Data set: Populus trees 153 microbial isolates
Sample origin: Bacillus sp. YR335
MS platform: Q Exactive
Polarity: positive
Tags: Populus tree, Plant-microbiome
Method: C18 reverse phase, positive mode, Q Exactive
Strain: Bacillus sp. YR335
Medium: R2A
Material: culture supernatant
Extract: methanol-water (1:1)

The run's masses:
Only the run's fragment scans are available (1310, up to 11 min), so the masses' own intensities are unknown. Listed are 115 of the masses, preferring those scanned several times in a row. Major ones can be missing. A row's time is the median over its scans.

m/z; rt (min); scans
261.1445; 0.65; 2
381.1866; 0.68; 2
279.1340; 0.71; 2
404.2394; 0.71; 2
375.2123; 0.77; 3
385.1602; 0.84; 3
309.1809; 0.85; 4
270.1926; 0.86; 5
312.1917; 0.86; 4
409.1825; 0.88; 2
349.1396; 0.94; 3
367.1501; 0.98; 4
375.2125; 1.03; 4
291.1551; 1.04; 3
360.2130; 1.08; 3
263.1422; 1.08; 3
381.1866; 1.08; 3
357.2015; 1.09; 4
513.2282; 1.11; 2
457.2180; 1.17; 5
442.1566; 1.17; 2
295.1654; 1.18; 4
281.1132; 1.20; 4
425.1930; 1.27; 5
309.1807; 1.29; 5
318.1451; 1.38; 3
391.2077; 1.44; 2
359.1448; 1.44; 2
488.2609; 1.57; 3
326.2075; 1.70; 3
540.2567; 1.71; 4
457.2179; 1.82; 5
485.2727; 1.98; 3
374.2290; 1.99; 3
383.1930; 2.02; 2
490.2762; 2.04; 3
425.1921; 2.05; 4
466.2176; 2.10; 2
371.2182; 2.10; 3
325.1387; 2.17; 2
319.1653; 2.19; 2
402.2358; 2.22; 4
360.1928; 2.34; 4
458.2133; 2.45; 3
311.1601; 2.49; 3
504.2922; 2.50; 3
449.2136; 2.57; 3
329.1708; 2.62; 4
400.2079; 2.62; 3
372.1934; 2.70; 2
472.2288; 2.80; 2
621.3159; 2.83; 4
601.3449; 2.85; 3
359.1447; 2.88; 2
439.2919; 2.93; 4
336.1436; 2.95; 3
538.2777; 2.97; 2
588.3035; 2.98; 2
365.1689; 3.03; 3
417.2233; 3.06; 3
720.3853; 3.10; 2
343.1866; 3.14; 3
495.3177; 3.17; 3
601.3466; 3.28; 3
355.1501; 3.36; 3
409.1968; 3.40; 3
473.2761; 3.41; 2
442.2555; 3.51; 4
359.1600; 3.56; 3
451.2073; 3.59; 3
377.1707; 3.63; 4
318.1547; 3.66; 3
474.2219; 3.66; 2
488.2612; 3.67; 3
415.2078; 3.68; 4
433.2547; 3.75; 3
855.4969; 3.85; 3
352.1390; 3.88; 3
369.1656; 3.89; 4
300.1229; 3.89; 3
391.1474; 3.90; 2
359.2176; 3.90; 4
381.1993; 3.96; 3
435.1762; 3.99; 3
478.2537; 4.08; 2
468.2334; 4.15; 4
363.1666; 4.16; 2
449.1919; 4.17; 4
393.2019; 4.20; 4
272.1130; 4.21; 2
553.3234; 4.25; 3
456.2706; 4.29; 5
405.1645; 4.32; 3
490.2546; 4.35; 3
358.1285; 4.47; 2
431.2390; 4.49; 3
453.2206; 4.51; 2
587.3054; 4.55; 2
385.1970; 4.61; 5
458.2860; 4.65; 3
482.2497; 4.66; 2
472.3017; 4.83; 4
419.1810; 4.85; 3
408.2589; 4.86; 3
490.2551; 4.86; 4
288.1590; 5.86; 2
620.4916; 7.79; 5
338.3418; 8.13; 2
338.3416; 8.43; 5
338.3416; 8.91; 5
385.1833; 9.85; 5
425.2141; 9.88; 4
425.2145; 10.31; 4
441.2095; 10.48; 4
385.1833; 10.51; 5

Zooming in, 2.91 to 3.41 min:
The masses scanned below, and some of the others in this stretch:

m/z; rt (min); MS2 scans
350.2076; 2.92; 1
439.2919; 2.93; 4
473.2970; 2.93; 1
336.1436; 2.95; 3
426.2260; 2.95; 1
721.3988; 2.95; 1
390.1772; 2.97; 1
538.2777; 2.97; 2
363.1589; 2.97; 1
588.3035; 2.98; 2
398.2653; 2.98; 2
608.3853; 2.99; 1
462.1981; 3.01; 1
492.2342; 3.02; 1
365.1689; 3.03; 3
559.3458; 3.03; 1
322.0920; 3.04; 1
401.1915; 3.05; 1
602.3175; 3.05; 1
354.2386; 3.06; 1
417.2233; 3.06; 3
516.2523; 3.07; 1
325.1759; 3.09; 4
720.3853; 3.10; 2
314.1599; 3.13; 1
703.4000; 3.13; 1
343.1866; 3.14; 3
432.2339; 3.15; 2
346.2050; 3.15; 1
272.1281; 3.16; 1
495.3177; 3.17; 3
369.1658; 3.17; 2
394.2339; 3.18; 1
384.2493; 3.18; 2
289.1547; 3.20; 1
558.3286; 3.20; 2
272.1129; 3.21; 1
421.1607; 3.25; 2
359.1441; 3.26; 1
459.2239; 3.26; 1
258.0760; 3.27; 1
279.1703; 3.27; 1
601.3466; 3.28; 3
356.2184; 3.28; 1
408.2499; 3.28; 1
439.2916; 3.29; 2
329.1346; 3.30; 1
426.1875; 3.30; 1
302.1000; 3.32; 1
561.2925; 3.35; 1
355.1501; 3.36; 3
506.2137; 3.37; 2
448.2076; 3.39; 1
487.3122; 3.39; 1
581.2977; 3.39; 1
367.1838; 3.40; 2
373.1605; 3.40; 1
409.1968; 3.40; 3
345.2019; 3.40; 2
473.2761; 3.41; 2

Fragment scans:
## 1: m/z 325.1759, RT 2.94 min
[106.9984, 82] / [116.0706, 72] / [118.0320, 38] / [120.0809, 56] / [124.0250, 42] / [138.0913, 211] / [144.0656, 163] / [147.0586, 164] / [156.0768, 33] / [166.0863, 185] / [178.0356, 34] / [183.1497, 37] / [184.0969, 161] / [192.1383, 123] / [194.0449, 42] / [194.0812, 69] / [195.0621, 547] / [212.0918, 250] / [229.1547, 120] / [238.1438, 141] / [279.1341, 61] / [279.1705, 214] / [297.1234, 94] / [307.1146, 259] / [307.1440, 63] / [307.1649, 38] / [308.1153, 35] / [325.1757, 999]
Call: Ion formula probably C16H25N2O5+. A better scan would help confirm this.
Fragment ions:
106.9984 = C2H3O5+
116.0706 = C5H10NO2+
124.0250 = C2H6NO5+
138.0913 = C8H12NO+ loss of C8H13NO4
144.0656 = C6H10NO3+ loss of C10H15NO2
166.0863 = C9H12NO2+ loss of C7H13NO3
183.1497 = C10H19N2O+ loss of C6H6O4
184.0969 = C9H14NO3+ loss of C7H11NO2
192.1383 = C12H18NO+ loss of C4H7NO4
194.0449 = C9H8NO4+ loss of C7H17NO
194.0812 = C10H12NO3+ loss of C6H13NO2
212.0918 = C10H14NO4+ loss of C6H11NO
229.1547 = C11H21N2O3+ loss of C5H4O2
238.1438 = C13H20NO3+ loss of C3H5NO2
279.1341 = C14H19N2O4+ loss of C2H6O
279.1705 = C15H23N2O3+ loss of CH2O2
307.1649 = C16H23N2O4+ loss of H2O
325.1757 = precursor

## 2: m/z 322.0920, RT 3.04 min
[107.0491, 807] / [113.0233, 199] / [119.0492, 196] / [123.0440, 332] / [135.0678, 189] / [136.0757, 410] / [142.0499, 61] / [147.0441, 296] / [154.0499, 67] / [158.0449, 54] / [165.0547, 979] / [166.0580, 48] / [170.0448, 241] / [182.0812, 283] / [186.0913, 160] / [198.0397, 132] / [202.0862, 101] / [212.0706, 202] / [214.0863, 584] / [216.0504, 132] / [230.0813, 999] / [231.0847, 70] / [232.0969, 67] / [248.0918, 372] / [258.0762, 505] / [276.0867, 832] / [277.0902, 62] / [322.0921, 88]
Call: The ion is C15H16NO7+.
Fragment ions:
107.0491 = C7H7O+
113.0233 = C5H5O3+
119.0492 = C8H7O+
123.0440 = C7H7O2+ loss of C8H9NO5
135.0678 = C8H9NO+•
136.0757 = C8H10NO+ loss of C7H6O6
142.0499 = C6H8NO3+ loss of C9H8O4
147.0441 = C9H7O2+ loss of C6H9NO5
154.0499 = C7H8NO3+ loss of C8H8O4
158.0449 = C6H8NO4+ loss of C9H8O3
165.0547 = C9H9O3+ loss of C6H7NO4
170.0448 = C7H8NO4+ loss of C8H8O3
182.0812 = C9H12NO3+ loss of C6H4O4
186.0913 = C12H12NO+ loss of C3H4O6
198.0397 = C8H8NO5+ loss of C7H8O2
202.0862 = C12H12NO2+ loss of C3H4O5
212.0706 = C13H10NO2+ loss of C2H6O5
214.0863 = C13H12NO2+ loss of C2H4O5
216.0504 = C8H10NO6+ loss of C7H6O
230.0813 = C13H12NO3+ loss of C2H4O4
232.0969 = C13H14NO3+ loss of C2H2O4
248.0918 = C13H14NO4+ loss of C2H2O3
258.0762 = C14H12NO4+ loss of CH2O2 + H2O
276.0867 = C14H14NO5+ loss of CH2O2
322.0921 = precursor

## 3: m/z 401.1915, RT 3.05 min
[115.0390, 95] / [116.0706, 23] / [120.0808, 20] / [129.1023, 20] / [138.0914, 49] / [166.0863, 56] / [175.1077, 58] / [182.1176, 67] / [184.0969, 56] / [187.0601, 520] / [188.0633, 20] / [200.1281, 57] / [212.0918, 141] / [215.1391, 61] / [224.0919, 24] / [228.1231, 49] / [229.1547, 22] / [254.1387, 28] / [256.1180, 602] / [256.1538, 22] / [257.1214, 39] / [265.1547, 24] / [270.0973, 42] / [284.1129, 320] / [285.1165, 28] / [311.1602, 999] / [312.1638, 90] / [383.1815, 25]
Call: C18H29N2O8+; most likely C18H28N2O8 as [M+H]+. No structure assigned.
Fragment ions:
115.0390 = C5H7O3+
138.0914 = C8H12NO+
166.0863 = C9H12NO2+
175.1077 = C7H15N2O3+
182.1176 = C10H16NO2+
184.0969 = C9H14NO3+
187.0601 = C8H11O5+
200.1281 = C10H18NO3+
212.0918 = C10H14NO4+ loss of C8H15NO4
215.1391 = C10H19N2O3+ loss of C8H10O5
228.1231 = C11H18NO4+ loss of C7H11NO4
256.1180 = C12H18NO5+ loss of C6H11NO3
270.0973 = C12H16NO6+ loss of C6H13NO2
284.1129 = C13H18NO6+ loss of C5H11NO2
311.1602 = C15H23N2O5+ loss of C3H6O3

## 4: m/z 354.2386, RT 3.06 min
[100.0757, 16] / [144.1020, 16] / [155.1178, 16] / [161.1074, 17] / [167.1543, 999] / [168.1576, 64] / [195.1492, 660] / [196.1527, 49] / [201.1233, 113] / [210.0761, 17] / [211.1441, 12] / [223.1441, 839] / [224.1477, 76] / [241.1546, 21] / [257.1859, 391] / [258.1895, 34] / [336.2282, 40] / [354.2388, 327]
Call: C18H32N3O4+; most likely C18H31N3O4 as [M+H]+. No structure assigned.
Fragment ions:
167.1543 = C10H19N2+ loss of C8H13NO4
195.1492 = C11H19N2O+ loss of C7H13NO3
201.1233 = C9H17N2O3+ loss of C9H15NO
223.1441 = C12H19N2O2+ loss of C6H13NO2
257.1859 = C13H25N2O3+ loss of C5H7NO
354.2388 = precursor

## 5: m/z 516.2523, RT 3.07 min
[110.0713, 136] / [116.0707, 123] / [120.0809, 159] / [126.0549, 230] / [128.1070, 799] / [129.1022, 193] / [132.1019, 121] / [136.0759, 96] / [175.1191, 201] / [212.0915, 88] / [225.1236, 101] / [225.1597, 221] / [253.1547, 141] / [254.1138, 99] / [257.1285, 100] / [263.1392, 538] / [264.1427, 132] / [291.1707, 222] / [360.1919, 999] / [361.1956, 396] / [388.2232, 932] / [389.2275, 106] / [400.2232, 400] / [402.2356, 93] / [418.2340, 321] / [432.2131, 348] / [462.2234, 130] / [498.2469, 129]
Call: Low-mass fragments fit 136.0759 C8H10NO+, 132.1019 C6H14NO2+, 128.1070 C7H14NO+, 126.0549 C6H8NO2+, 116.0707 C5H10NO2+, 110.0713 C5H8N3+. No confident formula. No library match.

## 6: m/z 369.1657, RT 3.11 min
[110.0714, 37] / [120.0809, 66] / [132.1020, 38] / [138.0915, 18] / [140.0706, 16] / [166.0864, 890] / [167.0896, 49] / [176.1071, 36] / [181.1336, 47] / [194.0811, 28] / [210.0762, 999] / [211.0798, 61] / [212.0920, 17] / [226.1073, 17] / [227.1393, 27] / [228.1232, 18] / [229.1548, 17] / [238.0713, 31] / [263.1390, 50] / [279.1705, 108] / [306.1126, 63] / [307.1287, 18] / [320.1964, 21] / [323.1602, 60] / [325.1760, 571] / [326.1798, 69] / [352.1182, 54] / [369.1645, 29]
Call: C17H25N2O7+; most likely C17H24N2O7 as [M+H]+. No structure assigned.
Fragment ions:
166.0864 = C9H12NO2+
181.1336 = C10H17N2O+ loss of C7H8O6
210.0762 = C10H12NO4+ loss of C7H13NO3
263.1390 = C14H19N2O3+ loss of C3H6O4
279.1705 = C15H23N2O3+ loss of C2H2O4
323.1602 = C16H23N2O5+ loss of CH2O2
325.1760 = C16H25N2O5+ loss of CO2
369.1645 = precursor

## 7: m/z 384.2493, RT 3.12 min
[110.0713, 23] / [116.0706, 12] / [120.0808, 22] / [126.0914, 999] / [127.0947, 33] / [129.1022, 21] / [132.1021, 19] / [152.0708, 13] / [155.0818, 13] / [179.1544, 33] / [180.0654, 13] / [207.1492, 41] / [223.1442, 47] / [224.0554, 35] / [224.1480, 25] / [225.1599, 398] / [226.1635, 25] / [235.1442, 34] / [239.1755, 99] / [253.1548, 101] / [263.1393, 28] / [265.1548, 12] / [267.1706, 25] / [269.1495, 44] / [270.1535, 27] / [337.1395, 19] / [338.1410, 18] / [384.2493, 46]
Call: Ion formula probably C19H34N3O5+.
Fragment ions:
126.0914 = C7H12NO+
207.1492 = C12H19N2O+ loss of C7H15NO4
223.1442 = C12H19N2O2+ loss of C7H15NO3
225.1599 = C12H21N2O2+ loss of C7H13NO3
239.1755 = C13H23N2O2+ loss of C6H11NO3
253.1548 = C13H21N2O3+ loss of C6H13NO2
269.1495 = C13H21N2O4+ loss of C6H13NO
384.2493 = precursor

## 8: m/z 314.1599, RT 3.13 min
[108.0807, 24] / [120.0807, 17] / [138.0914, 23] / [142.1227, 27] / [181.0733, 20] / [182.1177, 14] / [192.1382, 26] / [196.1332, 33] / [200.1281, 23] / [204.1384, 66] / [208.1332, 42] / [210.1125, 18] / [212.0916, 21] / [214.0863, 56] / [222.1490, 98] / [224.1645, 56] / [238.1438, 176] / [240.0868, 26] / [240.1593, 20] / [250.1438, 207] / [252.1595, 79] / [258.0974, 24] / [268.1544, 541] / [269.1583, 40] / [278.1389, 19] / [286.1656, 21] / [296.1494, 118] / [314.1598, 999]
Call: C15H24NO6+; most likely C15H23NO6 as [M+H]+. No structure assigned.
Fragment ions:
108.0807 = C7H10N+
138.0914 = C8H12NO+ loss of C7H12O5
142.1227 = C8H16NO+ loss of C7H8O5
192.1382 = C12H18NO+ loss of C3H6O5
196.1332 = C11H18NO2+ loss of C4H6O4
200.1281 = C10H18NO3+ loss of C5H6O3
204.1384 = C13H18NO+ loss of C2H6O5
208.1332 = C12H18NO2+ loss of C3H6O4
214.0863 = C13H12NO2+
222.1490 = C13H20NO2+ loss of C2H4O4
224.1645 = C13H22NO2+ loss of C2H2O4
238.1438 = C13H20NO3+ loss of C2H4O3
240.0868 = C11H14NO5+ loss of C4H10O
250.1438 = C14H20NO3+ loss of CH2O2 + H2O
252.1595 = C14H22NO3+ loss of CH2O3
258.0974 = C11H16NO6+ loss of C4H8
268.1544 = C14H22NO4+ loss of CH2O2
296.1494 = C15H22NO5+ loss of H2O
314.1598 = precursor

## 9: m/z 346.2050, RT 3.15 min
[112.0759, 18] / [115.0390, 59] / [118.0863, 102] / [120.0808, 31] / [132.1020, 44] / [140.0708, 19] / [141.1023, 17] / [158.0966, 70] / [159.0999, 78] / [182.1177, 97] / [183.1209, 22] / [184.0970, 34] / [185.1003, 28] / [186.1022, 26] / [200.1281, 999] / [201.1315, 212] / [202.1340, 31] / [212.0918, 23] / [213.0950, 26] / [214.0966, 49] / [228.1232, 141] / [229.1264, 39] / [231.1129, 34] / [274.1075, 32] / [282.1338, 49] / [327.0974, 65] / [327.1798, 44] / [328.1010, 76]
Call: Low-mass fragments fit 158.0966 C11H12N+, 118.0863 C5H12NO2+, 115.0390 C5H7O3+. Candidate ion formulas, none certain: C17H32NO4S+, score 0.44. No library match.

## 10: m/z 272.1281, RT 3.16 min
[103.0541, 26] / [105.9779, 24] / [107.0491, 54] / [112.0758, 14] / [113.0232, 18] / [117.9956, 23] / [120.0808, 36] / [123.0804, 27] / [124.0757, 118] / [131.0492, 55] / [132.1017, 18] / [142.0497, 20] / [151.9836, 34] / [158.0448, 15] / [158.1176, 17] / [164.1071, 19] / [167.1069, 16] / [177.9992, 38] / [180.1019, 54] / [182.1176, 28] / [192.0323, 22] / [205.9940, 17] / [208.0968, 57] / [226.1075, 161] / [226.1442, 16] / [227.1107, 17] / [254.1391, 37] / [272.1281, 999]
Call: Ion formula probably C16H18NO3+.
Fragment ions:
103.0541 = C8H7+ loss of C8H11NO3
107.0491 = C7H7O+ loss of C9H11NO2
112.0758 = C6H10NO+ loss of C10H8O2
113.0232 = C5H5O3+ loss of C11H13N
123.0804 = C8H11O+ loss of C8H7NO2
124.0757 = C7H10NO+ loss of C9H8O2
131.0492 = C9H7O+ loss of C7H11NO2
142.0497 = C6H8NO3+ loss of C10H10
164.1071 = C10H14NO+ loss of C6H4O2
167.1069 = C10H15O2+ loss of C6H3NO
180.1019 = C10H14NO2+ loss of C6H4O
208.0968 = C11H14NO3+ loss of C5H4
272.1281 = precursor

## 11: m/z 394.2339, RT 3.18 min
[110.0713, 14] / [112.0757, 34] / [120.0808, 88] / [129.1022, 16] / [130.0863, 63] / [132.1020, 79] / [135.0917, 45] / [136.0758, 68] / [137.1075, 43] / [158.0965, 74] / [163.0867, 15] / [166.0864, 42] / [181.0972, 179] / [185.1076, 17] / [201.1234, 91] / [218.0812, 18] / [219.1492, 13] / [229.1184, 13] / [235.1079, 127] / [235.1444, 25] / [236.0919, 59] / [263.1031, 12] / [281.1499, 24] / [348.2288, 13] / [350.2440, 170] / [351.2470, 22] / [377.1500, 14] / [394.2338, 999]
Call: C20H32N3O5+; most likely C20H31N3O5 as [M+H]+. No structure assigned.
Possible structures for C20H31N3O5 [M+H]+ (probability):
CCC(C)C(C(=O)O)N(C(=O)C(N)Cc1ccc(O)cc1)C(=O)C(N)C(C)C: 6%
Tyr-Val-Leu, CC(C)CC(NC(=O)C(NC(=O)C(N)Cc1ccc(O)cc1)C(C)C)C(=O)O: 5%
Val-Tyr-Ile, CCC(C)C(NC(=O)C(Cc1ccc(O)cc1)NC(=O)C(N)C(C)C)C(=O)O: 4%
not listed: 85%
Fragment ions:
110.0713 = C5H8N3+
112.0757 = C6H10NO+
130.0863 = C6H12NO2+
132.1020 = C6H14NO2+
135.0917 = C8H11N2+
136.0758 = C8H10NO+
137.1075 = C8H13N2+
158.0965 = C11H12N+
163.0867 = C9H11N2O+
166.0864 = C9H12NO2+
181.0972 = C9H13N2O2+
185.1076 = C12H13N2+
201.1234 = C9H17N2O3+ loss of C11H15NO2
218.0812 = C12H12NO3+ loss of C8H20N2O2
219.1492 = C13H19N2O+ loss of C7H13NO4
229.1184 = C10H17N2O4+ loss of C10H15NO
235.1079 = C12H15N2O3+ loss of C8H17NO2
235.1444 = C13H19N2O2+ loss of C7H13NO3
236.0919 = C12H14NO4+ loss of C8H18N2O
263.1031 = C13H15N2O4+ loss of C7H17NO
281.1499 = C14H21N2O4+ loss of C6H11NO
348.2288 = C19H30N3O3+ loss of CH2O2
350.2440 = C19H32N3O3+ loss of CO2
394.2338 = precursor

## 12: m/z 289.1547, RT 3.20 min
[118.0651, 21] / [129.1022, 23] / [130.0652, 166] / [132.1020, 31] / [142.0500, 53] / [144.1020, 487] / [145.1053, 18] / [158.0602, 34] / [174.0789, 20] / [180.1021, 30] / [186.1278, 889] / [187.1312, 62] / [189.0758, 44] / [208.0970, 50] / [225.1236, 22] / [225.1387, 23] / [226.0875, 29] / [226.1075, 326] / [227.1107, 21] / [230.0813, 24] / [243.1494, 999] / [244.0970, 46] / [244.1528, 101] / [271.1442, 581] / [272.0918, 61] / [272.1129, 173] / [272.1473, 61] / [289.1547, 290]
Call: The ion is C16H21N2O3+.
Fragment ions:
130.0652 = C9H8N+ loss of C7H13NO3
142.0500 = C6H8NO3+ loss of C10H13N
144.1020 = C7H14NO2+ loss of C9H7NO
186.1278 = C13H16N+ loss of C3H5NO3
208.0970 = C11H14NO3+ loss of C5H7N
243.1494 = C15H19N2O+ loss of CH2O2
244.0970 = C14H14NO3+ loss of C2H7N
271.1442 = C16H19N2O2+ loss of H2O
289.1547 = precursor

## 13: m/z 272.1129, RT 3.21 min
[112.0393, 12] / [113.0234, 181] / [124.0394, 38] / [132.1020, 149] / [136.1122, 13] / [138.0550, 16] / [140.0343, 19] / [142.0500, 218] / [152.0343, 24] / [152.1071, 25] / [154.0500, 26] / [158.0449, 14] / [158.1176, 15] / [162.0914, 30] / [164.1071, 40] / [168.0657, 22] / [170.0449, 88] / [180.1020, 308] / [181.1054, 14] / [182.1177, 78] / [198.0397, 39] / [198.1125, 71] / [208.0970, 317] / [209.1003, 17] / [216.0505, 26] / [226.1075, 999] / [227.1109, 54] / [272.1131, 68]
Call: The ion is C12H18NO6+.
Fragment ions:
113.0234 = C5H5O3+ loss of C7H13NO3
132.1020 = C6H14NO2+ loss of C6H4O4
142.0500 = C6H8NO3+ loss of C6H10O3
170.0449 = C7H8NO4+ loss of C5H10O2
180.1020 = C10H14NO2+ loss of C2H4O4
182.1177 = C10H16NO2+ loss of C2H2O4
198.1125 = C10H16NO3+ loss of C2H2O3
208.0970 = C11H14NO3+ loss of CH2O2 + H2O
226.1075 = C11H16NO4+ loss of CH2O2
272.1131 = precursor

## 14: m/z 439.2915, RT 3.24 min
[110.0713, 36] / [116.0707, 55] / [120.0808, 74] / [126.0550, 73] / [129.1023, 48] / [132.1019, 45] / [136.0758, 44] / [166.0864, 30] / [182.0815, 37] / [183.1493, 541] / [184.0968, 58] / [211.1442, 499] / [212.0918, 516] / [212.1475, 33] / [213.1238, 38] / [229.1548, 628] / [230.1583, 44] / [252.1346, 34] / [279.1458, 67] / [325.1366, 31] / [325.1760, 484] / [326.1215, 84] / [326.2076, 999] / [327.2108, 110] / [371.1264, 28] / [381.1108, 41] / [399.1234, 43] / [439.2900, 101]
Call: C22H39N4O5+; most likely C22H38N4O5 as [M+H]+. No structure assigned.
Possible structures for C22H38N4O5 [M+H]+ (probability):
CC(C)CC(N)C(=O)N1CCCC1C(=O)N1CCCC1C(=O)NC(CC(C)C)C(=O)O: 9%
CCC(C)C(N)C(=O)N1CCCC1C(=O)N1CCCC1C(=O)NC(CC(C)C)C(=O)O (in silico): 7%
CCC(C)C(NC(=O)C1CCCN1C(=O)C1CCCN1C(=O)C(N)CC(C)C)C(=O)O (in silico): 4%
CCC(C)C(N)C(=O)N1CCCC1C(=O)N1CCCC1C(=O)NC(C(=O)O)C(C)CC (in silico): 4%
not listed: 76%
Fragment ions:
116.0707 = C5H10NO2+
126.0550 = C6H8NO2+
132.1019 = C6H14NO2+
136.0758 = C8H10NO+
183.1493 = C10H19N2O+
184.0968 = C9H14NO3+
211.1442 = C11H19N2O2+
212.0918 = C10H14NO4+
229.1548 = C11H21N2O3+
279.1458 = C13H19N4O3+ loss of C9H20O2
325.1760 = C16H25N2O5+ loss of C6H14N2
326.2076 = C16H28N3O4+ loss of C6H11NO
439.2900 = precursor

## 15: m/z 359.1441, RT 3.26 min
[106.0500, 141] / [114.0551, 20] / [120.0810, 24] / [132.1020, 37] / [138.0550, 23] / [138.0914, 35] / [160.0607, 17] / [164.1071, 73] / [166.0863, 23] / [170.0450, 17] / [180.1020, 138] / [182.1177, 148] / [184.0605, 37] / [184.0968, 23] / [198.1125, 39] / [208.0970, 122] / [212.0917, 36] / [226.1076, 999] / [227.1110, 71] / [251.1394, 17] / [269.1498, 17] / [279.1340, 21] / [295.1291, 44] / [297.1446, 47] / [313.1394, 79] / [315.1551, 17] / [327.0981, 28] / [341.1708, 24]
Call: Low-mass fragments fit 164.1071 C10H14NO+, 106.0500 C3H8NO3+. Candidate ion formulas, none certain: C15H23N2O8+, score 0.45. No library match.

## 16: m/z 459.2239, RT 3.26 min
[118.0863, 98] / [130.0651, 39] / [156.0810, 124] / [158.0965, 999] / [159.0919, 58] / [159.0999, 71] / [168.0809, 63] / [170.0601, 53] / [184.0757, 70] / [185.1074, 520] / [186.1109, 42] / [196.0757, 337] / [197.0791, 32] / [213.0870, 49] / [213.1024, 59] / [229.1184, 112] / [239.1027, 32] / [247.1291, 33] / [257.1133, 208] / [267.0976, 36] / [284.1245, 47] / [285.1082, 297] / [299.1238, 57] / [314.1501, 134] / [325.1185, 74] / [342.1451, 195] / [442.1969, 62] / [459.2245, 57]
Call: C23H31N4O6+; most likely C23H30N4O6 as [M+H]+. No structure assigned.
Fragment ions:
118.0863 = C5H12NO2+
156.0810 = C11H10N+
158.0965 = C11H12N+
159.0919 = C10H11N2+
168.0809 = C12H10N+
170.0601 = C11H8NO+
184.0757 = C12H10NO+
185.1074 = C12H13N2+
196.0757 = C13H10NO+
213.0870 = C9H13N2O4+
213.1024 = C13H13N2O+
229.1184 = C10H17N2O4+
257.1133 = C11H17N2O5+
284.1245 = C12H18N3O5+ loss of C11H13NO
285.1082 = C12H17N2O6+ loss of C11H14N2
299.1238 = C13H19N2O6+ loss of C10H12N2
314.1501 = C17H20N3O3+ loss of C6H11NO3
325.1185 = C18H17N2O4+ loss of C5H14N2O2
342.1451 = C18H20N3O4+ loss of C5H11NO2
442.1969 = C23H28N3O6+ loss of NH3
459.2245 = precursor

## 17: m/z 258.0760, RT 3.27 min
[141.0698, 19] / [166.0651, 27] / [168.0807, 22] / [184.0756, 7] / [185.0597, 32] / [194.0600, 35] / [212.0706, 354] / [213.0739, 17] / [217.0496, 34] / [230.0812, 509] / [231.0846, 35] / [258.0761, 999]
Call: C14H12NO4+; most likely C14H11NO4 as [M+H]+. No structure assigned.
Fragment ions:
166.0651 = C12H8N+ loss of C2H4O4
168.0807 = C12H10N+ loss of C2H2O4
185.0597 = C12H9O2+ loss of C2H3NO2
194.0600 = C13H8NO+ loss of CH2O2 + H2O
212.0706 = C13H10NO2+ loss of CH2O2
217.0496 = C12H9O4+ loss of C2H3N
230.0812 = C13H12NO3+ loss of CO
258.0761 = precursor

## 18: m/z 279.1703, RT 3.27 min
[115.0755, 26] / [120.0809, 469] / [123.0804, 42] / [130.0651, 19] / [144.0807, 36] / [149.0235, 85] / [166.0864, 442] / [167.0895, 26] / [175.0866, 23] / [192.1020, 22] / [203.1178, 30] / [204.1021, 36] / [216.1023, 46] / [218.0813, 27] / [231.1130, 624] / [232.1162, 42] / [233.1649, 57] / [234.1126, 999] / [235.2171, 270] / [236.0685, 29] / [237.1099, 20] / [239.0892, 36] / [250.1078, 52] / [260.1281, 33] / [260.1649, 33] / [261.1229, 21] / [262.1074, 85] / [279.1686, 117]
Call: Ion formula probably C15H23N2O3+.
Fragment ions:
123.0804 = C8H11O+ loss of C7H12N2O2
149.0235 = C8H5O3+ loss of C7H18N2
166.0864 = C9H12NO2+ loss of C6H11NO
216.1023 = C13H14NO2+
231.1130 = C13H15N2O2+
233.1649 = C14H21N2O+ loss of CH2O2
234.1126 = C13H16NO3+ loss of C2H7N
279.1686 = precursor

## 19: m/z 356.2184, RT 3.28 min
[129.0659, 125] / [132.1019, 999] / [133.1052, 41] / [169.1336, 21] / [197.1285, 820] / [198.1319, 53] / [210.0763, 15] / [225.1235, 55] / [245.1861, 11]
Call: C17H30N3O5+; most likely C17H29N3O5 as [M+H]+. No structure assigned.
Fragment ions:
129.0659 = C5H9N2O2+
132.1019 = C6H14NO2+
197.1285 = C10H17N2O2+ loss of C7H13NO3
225.1235 = C11H17N2O3+ loss of C6H13NO2

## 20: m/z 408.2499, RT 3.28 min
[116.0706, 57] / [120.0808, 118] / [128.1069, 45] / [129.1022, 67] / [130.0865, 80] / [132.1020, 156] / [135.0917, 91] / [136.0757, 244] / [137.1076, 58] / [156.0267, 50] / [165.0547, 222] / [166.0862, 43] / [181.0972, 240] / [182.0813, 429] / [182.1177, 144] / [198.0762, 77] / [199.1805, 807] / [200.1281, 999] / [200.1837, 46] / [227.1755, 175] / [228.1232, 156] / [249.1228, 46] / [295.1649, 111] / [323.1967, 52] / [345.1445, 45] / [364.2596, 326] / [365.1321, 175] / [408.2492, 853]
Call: C21H34N3O5+; most likely C21H33N3O5 as [M+H]+. No structure assigned.
Possible structures for C21H33N3O5 [M+H]+ (probability):
Ile-Leu-Tyr, CCC(C)C(N)C(=O)NC(CC(C)C)C(=O)NC(Cc1ccc(O)cc1)C(=O)O: 20%
Leu-Leu-Tyr, CC(C)CC(N)C(=O)NC(CC(C)C)C(=O)NC(Cc1ccc(O)cc1)C(=O)O: 12%
Leu-Ile-Tyr, CCC(C)C(NC(=O)C(N)CC(C)C)C(=O)NC(Cc1ccc(O)cc1)C(=O)O: 8%
Ile-Ile-Tyr, CCC(C)C(N)C(=O)NC(C(=O)NC(Cc1ccc(O)cc1)C(=O)O)C(C)CC: 8%
not listed: 52%
Fragment ions:
116.0706 = C5H10NO2+
128.1069 = C7H14NO+
130.0865 = C6H12NO2+
132.1020 = C6H14NO2+
135.0917 = C8H11N2+
136.0757 = C8H10NO+
137.1076 = C8H13N2+
165.0547 = C9H9O3+
166.0862 = C9H12NO2+
181.0972 = C9H13N2O2+
182.0813 = C9H12NO3+
182.1177 = C10H16NO2+
198.0762 = C9H12NO4+
199.1805 = C11H23N2O+
200.1281 = C10H18NO3+
227.1755 = C12H23N2O2+ loss of C9H11NO3
228.1232 = C11H18NO4+ loss of C10H16N2O
249.1228 = C13H17N2O3+ loss of C8H17NO2
295.1649 = C15H23N2O4+ loss of C6H11NO
323.1967 = C17H27N2O4+ loss of C4H7NO
364.2596 = C20H34N3O3+ loss of CO2
408.2492 = precursor

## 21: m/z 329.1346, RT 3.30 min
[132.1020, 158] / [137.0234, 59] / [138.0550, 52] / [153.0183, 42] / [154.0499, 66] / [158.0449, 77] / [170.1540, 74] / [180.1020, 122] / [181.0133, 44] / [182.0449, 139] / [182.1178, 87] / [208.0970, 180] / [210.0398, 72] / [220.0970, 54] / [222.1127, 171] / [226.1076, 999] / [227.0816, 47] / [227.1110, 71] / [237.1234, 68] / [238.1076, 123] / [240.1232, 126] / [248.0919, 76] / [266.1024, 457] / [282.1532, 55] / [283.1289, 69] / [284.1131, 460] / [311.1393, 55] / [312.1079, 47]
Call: C14H21N2O7+; most likely C14H20N2O7 as [M+H]+. No structure assigned.
Fragment ions:
132.1020 = C6H14NO2+ loss of C8H7NO5
137.0234 = C7H5O3+ loss of C7H16N2O4
138.0550 = C7H8NO2+ loss of C7H13NO5
153.0183 = C7H5O4+ loss of C7H16N2O3
154.0499 = C7H8NO3+ loss of C7H13NO4
158.0449 = C6H8NO4+ loss of C8H13NO3
180.1020 = C10H14NO2+ loss of C4H7NO5
181.0133 = C8H5O5+ loss of C6H16N2O2
182.0449 = C8H8NO4+ loss of C6H13NO3
182.1178 = C10H16NO2+ loss of C4H5NO5
208.0970 = C11H14NO3+ loss of C3H7NO4
210.0398 = C9H8NO5+ loss of C5H13NO2
220.0970 = C12H14NO3+ loss of C2H7NO4
222.1127 = C12H16NO3+ loss of C2H5NO4
226.1076 = C11H16NO4+ loss of C3H5NO3
227.0816 = C13H11N2O2+
237.1234 = C12H17N2O3+ loss of C2H4O4
238.1076 = C12H16NO4+ loss of C2H5NO3
240.1232 = C12H18NO4+ loss of C2H3NO3
248.0919 = C13H14NO4+
266.1024 = C13H16NO5+ loss of CH5NO2
283.1289 = C13H19N2O5+ loss of CH2O2
284.1131 = C13H18NO6+ loss of CH3NO
312.1079 = C14H18NO7+ loss of NH3

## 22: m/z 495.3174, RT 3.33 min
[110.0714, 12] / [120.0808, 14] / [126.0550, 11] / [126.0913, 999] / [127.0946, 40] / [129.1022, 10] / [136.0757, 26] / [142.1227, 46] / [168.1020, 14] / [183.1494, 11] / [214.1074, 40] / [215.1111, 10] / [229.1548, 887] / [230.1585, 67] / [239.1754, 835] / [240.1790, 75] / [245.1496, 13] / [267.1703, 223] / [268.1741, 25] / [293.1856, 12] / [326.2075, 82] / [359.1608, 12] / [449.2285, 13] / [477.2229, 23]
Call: Ion formula probably C25H43N4O6+. A better scan would help confirm this.
Fragment ions:
126.0913 = C7H12NO+
142.1227 = C8H16NO+
214.1074 = C10H16NO4+
229.1548 = C11H21N2O3+
239.1754 = C13H23N2O2+
267.1703 = C14H23N2O3+
326.2075 = C16H28N3O4+ loss of C9H15NO2

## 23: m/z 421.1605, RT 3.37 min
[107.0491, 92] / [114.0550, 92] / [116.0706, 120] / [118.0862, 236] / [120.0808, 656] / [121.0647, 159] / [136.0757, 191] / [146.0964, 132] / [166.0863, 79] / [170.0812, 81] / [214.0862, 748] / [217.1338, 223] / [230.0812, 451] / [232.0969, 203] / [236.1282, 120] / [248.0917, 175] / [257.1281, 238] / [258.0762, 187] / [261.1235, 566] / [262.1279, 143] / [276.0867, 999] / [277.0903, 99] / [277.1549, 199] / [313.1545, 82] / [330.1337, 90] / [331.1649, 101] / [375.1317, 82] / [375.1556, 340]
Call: C20H25N2O8+; most likely C20H24N2O8 as [M+H]+. No structure assigned.
Fragment ions:
107.0491 = C7H7O+
114.0550 = C5H8NO2+
116.0706 = C5H10NO2+
118.0862 = C5H12NO2+
121.0647 = C8H9O+
136.0757 = C8H10NO+
146.0964 = C10H12N+
166.0863 = C9H12NO2+
170.0812 = C8H12NO3+
214.0862 = C13H12NO2+
217.1338 = C13H17N2O+
230.0812 = C13H12NO3+ loss of C7H13NO5
232.0969 = C13H14NO3+ loss of C7H11NO5
236.1282 = C13H18NO3+ loss of C7H7NO5
248.0917 = C13H14NO4+ loss of C7H11NO4
257.1281 = C15H17N2O2+ loss of C5H8O6
258.0762 = C14H12NO4+ loss of C6H13NO4
261.1235 = C14H17N2O3+ loss of C6H8O5
276.0867 = C14H14NO5+ loss of C6H11NO3
277.1549 = C15H21N2O3+ loss of C5H4O5
313.1545 = C18H21N2O3+ loss of C2H4O5
330.1337 = C18H20NO5+ loss of C2H5NO3
331.1649 = C18H23N2O4+ loss of C2H2O4
375.1556 = C19H23N2O6+ loss of CH2O2

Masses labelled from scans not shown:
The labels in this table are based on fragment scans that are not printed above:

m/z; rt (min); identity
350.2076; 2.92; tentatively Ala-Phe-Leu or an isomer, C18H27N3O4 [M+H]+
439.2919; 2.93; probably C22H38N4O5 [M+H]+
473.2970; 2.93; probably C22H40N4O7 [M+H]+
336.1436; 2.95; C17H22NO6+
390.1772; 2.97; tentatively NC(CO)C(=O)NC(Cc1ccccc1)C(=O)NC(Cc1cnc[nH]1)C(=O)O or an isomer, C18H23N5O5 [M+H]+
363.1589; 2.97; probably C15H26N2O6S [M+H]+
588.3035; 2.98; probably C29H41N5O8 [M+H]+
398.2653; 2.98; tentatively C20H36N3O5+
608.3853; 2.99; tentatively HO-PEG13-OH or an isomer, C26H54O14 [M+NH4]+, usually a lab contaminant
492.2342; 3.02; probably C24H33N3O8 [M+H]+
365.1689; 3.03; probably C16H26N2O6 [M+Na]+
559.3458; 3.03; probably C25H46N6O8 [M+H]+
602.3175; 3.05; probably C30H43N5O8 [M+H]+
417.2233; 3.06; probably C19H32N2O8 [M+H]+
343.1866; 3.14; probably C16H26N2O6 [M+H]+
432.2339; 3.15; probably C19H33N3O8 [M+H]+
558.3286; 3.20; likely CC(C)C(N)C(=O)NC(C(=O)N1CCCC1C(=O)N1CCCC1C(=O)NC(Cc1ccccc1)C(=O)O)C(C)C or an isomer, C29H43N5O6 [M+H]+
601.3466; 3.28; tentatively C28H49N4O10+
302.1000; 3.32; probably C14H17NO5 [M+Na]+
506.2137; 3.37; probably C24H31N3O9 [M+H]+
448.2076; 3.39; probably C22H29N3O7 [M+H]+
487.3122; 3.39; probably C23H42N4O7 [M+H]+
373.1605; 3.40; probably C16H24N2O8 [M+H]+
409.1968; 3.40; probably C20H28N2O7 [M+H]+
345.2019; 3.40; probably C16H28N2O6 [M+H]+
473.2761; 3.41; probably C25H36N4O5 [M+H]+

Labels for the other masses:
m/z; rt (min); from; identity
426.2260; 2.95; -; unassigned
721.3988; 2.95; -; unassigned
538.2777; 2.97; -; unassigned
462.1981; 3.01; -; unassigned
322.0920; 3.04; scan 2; C15H16NO7+
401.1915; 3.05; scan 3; probably C18H28N2O8 [M+H]+
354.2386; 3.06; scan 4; probably C18H31N3O4 [M+H]+
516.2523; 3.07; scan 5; unassigned
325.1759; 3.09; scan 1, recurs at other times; tentatively C16H25N2O5+ (perhaps background, or a peak's tail)
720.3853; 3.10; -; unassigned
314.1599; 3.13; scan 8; probably C15H23NO6 [M+H]+
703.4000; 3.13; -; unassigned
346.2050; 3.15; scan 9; unassigned
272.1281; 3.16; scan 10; tentatively C16H18NO3+
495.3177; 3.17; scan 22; tentatively C25H43N4O6+
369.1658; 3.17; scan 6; probably C17H24N2O7 [M+H]+
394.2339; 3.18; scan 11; probably C20H31N3O5 [M+H]+
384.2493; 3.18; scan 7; tentatively C19H34N3O5+
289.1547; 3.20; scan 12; C16H21N2O3+
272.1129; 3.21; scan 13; C12H18NO6+
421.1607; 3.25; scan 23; probably C20H24N2O8 [M+H]+
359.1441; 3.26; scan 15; unassigned
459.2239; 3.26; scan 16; probably C23H30N4O6 [M+H]+
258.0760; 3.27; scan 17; probably C14H11NO4 [M+H]+
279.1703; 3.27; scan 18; tentatively C15H23N2O3+
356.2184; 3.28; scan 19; probably C17H29N3O5 [M+H]+
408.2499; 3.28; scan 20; probably C21H33N3O5 [M+H]+
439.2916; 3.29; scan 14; probably C22H38N4O5 [M+H]+
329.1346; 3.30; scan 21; probably C14H20N2O7 [M+H]+
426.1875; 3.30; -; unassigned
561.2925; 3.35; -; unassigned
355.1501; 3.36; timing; probably [M+H-H2O]+ of the molecule that gives 373.1605 (C16H24N2O8)
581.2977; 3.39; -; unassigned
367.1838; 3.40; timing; probably [M+Na]+ of the molecule that gives 345.2019 (C16H28N2O6)

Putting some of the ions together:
- At 3.40 min, 2 masses probably come from one molecule, C16H24N2O8: 373.1605 [M+H]+ and 355.1501 [M+H-H2O]+.
- At 3.40 min, 2 masses probably come from one molecule, C16H28N2O6: 345.2019 [M+H]+ and 367.1838 [M+Na]+.